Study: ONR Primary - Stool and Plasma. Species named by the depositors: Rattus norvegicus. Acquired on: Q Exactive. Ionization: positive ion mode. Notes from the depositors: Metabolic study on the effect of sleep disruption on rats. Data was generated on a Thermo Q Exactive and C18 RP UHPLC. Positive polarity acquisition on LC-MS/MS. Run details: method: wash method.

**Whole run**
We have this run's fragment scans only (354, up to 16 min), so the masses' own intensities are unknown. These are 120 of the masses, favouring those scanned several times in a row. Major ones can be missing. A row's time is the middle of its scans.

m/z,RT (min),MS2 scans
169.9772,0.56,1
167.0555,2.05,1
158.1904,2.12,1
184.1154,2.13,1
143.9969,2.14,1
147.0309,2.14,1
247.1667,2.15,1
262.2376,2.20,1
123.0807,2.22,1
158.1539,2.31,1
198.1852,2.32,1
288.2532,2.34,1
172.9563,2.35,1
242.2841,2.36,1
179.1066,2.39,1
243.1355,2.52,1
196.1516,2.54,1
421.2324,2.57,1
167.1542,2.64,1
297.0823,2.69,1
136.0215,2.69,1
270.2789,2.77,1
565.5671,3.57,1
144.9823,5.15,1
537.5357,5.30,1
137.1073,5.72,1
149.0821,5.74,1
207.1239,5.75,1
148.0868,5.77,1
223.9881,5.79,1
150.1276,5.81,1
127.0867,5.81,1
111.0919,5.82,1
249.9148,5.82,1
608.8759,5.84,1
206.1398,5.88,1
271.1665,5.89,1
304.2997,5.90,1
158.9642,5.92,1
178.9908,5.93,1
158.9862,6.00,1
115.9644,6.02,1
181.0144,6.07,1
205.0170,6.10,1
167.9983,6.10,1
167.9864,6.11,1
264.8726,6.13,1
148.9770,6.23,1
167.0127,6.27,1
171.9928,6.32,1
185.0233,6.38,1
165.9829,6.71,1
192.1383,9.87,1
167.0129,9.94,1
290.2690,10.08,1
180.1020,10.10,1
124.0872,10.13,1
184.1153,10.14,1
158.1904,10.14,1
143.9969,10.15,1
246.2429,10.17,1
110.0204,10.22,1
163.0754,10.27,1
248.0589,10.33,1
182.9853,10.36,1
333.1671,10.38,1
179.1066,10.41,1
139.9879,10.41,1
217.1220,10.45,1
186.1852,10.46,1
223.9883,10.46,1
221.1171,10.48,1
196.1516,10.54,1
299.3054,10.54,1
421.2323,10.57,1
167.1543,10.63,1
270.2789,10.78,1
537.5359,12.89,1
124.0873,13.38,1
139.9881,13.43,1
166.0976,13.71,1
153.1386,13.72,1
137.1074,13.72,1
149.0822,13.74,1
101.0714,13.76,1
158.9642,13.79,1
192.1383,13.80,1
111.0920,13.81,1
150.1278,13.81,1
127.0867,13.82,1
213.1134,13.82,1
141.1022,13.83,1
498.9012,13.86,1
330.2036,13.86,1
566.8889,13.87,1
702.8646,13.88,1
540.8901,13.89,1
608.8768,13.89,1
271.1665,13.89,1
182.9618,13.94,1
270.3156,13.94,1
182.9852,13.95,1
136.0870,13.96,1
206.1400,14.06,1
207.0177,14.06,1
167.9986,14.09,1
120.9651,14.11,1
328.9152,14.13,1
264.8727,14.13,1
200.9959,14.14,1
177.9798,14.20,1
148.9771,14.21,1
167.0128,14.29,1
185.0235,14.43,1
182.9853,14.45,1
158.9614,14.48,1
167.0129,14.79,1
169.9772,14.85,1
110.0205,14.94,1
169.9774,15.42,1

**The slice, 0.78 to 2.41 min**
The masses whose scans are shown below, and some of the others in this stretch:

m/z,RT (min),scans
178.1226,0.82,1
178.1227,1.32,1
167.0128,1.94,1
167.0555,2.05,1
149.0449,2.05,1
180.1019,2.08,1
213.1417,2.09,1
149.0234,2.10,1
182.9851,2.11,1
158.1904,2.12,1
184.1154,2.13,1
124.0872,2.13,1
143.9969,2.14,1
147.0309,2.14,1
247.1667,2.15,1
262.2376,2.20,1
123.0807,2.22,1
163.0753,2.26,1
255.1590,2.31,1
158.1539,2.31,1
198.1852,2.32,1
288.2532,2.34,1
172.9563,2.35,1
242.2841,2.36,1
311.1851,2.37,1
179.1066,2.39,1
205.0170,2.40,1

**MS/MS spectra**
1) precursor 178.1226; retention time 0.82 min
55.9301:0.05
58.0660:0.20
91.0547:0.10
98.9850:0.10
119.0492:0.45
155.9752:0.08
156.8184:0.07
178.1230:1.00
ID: The ion is C11H16NO+.
Chance of each structure for C11H16NO [M]+:
  0.17 (3-formylphenyl)methyl-trimethylazanium, C[N+](C)(C)Cc1cccc(C=O)c1
  0.17 (2-formylphenyl)methyl-trimethylazanium, C[N+](C)(C)Cc1ccccc1C=O
  0.16 trimethyl(phenacyl)azanium, C[N+](C)(C)CC(=O)c1ccccc1
  0.04 (4-formylphenyl)methyl-trimethylazanium, C[N+](C)(C)Cc1ccc(C=O)cc1
  0.46 something else
Peaks:
  58.0660: C3H8N+
  91.0547: C7H7+
  119.0492: C8H7O+
  178.1230: precursor

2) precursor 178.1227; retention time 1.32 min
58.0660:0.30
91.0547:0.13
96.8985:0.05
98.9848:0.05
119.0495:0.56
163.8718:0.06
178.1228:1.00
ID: The ion is C11H16NO+.
Chance of each structure for C11H16NO [M]+:
  0.18 (3-formylphenyl)methyl-trimethylazanium, C[N+](C)(C)Cc1cccc(C=O)c1
  0.18 (2-formylphenyl)methyl-trimethylazanium, C[N+](C)(C)Cc1ccccc1C=O
  0.16 trimethyl(phenacyl)azanium, C[N+](C)(C)CC(=O)c1ccccc1
  0.04 (4-formylphenyl)methyl-trimethylazanium, C[N+](C)(C)Cc1ccc(C=O)cc1
  0.44 something else
Peaks:
  58.0660: C3H8N+
  91.0547: C7H7+
  119.0495: C8H7O+
  178.1228: precursor

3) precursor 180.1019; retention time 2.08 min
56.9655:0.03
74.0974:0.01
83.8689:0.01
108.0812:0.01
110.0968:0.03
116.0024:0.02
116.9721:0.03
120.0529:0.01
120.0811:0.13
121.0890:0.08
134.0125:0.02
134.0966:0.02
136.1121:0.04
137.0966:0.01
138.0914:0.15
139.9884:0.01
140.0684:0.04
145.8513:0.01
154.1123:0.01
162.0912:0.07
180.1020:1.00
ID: The ion is C10H14NO2+.
Peaks:
  108.0812: C7H10N+
  110.0968: C7H12N+
  120.0811: C8H10N+
  121.0890: C8H11N+•
  134.0966: C9H12N+
  136.1121: C9H14N+
  137.0966: C9H13O+
  138.0914: C8H12NO+
  162.0912: C10H12NO+
  180.1020: precursor

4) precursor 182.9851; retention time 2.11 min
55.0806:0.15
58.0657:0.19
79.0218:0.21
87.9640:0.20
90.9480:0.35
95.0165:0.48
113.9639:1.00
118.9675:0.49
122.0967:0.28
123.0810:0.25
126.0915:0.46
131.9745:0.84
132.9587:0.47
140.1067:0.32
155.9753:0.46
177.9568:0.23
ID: Reads as inorganic or metal-containing ion. A better scan would help confirm this.

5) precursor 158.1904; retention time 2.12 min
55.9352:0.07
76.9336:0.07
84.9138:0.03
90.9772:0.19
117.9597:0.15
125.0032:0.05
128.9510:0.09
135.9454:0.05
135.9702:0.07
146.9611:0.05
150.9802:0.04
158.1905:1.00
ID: Tentative composition C10H24N+.

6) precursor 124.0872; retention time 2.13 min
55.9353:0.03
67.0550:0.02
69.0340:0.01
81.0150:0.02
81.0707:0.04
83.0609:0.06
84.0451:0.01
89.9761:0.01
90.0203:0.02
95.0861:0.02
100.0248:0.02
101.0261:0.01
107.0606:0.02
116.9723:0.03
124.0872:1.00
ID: Tentative composition C6H10N3+.

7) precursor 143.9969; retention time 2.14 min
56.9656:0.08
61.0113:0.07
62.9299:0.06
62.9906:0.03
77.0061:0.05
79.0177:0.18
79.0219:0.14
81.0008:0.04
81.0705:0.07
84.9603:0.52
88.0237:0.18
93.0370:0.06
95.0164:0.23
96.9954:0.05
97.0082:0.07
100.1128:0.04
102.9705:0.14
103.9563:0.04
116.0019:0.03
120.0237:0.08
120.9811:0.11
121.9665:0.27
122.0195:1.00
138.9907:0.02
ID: No formula scored well. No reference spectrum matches.

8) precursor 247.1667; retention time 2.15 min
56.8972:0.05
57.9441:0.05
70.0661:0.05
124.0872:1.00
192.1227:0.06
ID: The ion is C12H19N6+. A better scan would help confirm this.
Peaks:
  70.0661: C4H8N+
  124.0872: C6H10N3+

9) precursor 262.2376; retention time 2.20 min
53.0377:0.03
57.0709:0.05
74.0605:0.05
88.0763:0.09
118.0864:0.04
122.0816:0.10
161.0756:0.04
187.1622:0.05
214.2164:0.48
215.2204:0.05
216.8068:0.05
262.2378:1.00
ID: Likely formula C14H31NO3 ([M+H]+, ion C14H32NO3+).
Chance of each structure for C14H31NO3 [M+H]+:
  0.35 N,N-bis(2-hydroxyethyl)decan-1-amine oxide, CCCCCCCCCC[N+]([O-])(CCO)CCO
  0.65 something else
Peaks:
  53.0377: C4H5+
  57.0709: C4H9+
  74.0605: C3H8NO+
  88.0763: C4H10NO+
  118.0864: C5H12NO2+
  122.0816: C4H12NO3+
  214.2164: C13H28NO+
  262.2378: precursor

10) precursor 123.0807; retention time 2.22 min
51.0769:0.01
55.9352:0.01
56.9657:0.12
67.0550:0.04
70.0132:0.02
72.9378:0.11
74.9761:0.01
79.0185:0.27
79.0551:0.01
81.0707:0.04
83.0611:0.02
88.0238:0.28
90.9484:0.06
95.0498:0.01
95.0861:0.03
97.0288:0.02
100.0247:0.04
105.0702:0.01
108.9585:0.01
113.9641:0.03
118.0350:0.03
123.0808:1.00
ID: Likely formula C8H10O ([M+H]+, ion C8H11O+).

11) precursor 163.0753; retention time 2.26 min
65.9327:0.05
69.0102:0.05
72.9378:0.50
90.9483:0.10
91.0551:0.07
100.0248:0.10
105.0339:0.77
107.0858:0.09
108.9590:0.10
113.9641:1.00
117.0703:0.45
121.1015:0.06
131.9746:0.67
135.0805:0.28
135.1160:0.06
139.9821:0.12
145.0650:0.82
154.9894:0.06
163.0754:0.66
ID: Tentative composition C10H11O2+.

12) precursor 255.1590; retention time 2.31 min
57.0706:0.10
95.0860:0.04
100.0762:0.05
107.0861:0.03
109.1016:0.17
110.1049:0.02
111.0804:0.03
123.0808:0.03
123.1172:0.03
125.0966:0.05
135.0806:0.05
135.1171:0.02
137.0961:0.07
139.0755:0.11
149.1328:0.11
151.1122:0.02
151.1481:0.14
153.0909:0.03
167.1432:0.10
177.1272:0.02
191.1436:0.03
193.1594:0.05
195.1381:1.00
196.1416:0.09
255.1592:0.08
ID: Likely formula C14H22O4 ([M+H]+, ion C14H23O4+).
Peaks:
  57.0706: C4H9+
  95.0860: C7H11+
  109.1016: C8H13+
  125.0966: C8H13O+
  135.0806: C9H11O+
  137.0961: C9H13O+
  139.0755: C8H11O2+
  149.1328: C11H17+
  151.1481: C11H19+
  167.1432: C11H19O+
  193.1594: C13H21O+
  195.1381: C12H19O2+
  255.1592: precursor

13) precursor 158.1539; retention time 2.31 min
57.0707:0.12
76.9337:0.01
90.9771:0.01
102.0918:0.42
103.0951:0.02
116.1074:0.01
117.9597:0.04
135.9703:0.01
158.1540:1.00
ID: Likely formula C9H19NO ([M+H]+, ion C9H20NO+).
Peaks:
  57.0707: C4H9+
  102.0918: C5H12NO+
  158.1540: precursor

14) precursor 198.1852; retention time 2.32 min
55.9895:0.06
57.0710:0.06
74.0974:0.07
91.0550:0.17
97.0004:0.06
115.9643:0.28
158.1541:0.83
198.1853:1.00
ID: Tentative composition C12H24NO+.
Peaks:
  57.0710: C4H9+
  74.0974: C4H12N+
  91.0550: C7H7+
  158.1541: C9H20NO+
  198.1853: precursor

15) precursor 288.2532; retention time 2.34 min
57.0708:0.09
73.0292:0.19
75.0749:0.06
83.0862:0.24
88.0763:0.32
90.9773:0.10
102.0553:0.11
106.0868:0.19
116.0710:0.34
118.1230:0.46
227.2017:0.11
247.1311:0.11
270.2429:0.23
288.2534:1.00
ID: Likely formula C16H33NO3 ([M+H]+, ion C16H34NO3+).
Peaks:
  57.0708: C4H9+
  73.0292: C3H5O2+
  83.0862: C6H11+
  88.0763: C4H10NO+
  102.0553: C4H8NO2+
  106.0868: C4H12NO2+
  116.0710: C5H10NO2+
  118.1230: C6H16NO+
  227.2017: C14H27O2+
  270.2429: C16H32NO2+
  288.2534: precursor

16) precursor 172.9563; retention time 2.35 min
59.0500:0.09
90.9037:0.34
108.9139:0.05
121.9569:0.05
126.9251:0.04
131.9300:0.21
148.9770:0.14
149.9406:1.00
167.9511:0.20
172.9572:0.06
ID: Reads as inorganic or metal-containing ion.

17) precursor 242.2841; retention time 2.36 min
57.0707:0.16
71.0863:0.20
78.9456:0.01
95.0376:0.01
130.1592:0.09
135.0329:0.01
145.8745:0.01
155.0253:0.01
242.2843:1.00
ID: The ion is C16H36N+. Likely class: Organonitrogen compounds.
Peaks:
  57.0707: C4H9+
  71.0863: C5H11+
  130.1592: C8H20N+
  242.2843: precursor

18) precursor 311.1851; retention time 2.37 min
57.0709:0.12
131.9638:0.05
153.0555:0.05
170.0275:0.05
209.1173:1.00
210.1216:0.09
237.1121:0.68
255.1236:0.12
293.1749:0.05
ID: Likely formula C17H26O5 ([M+H]+, ion C17H27O5+).
Peaks:
  57.0709: C4H9+
  153.0555: C8H9O3+
  209.1173: C12H17O3+
  237.1121: C13H17O4+
  255.1236: C13H19O5+
  293.1749: C17H25O4+

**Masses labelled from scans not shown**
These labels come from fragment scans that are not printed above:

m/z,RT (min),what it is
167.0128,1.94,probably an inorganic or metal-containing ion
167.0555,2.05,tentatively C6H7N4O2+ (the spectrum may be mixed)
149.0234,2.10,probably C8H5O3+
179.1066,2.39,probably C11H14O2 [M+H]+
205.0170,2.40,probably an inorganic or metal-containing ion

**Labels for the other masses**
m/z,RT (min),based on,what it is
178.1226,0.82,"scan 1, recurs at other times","C11H16NO+ (perhaps background, or a peak's tail)"
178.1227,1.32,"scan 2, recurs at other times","C11H16NO+ (perhaps background, or a peak's tail)"
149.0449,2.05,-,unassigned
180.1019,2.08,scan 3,C10H14NO2+
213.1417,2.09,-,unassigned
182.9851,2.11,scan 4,probably an inorganic or metal-containing ion
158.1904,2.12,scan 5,tentatively C10H24N+
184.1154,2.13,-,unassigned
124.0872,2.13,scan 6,tentatively C6H10N3+
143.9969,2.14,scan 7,unassigned
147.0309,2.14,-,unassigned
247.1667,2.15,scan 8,probably C12H19N6+
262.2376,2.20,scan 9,probably C14H31NO3 [M+H]+
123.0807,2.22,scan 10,probably C8H10O [M+H]+
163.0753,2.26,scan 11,tentatively C10H11O2+
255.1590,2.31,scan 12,probably C14H22O4 [M+H]+
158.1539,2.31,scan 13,probably C9H19NO [M+H]+
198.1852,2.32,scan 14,tentatively C12H24NO+
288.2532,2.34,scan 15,probably C16H33NO3 [M+H]+
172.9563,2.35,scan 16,probably an inorganic or metal-containing ion
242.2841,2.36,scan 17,C16H36N+
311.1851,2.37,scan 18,probably C17H26O5 [M+H]+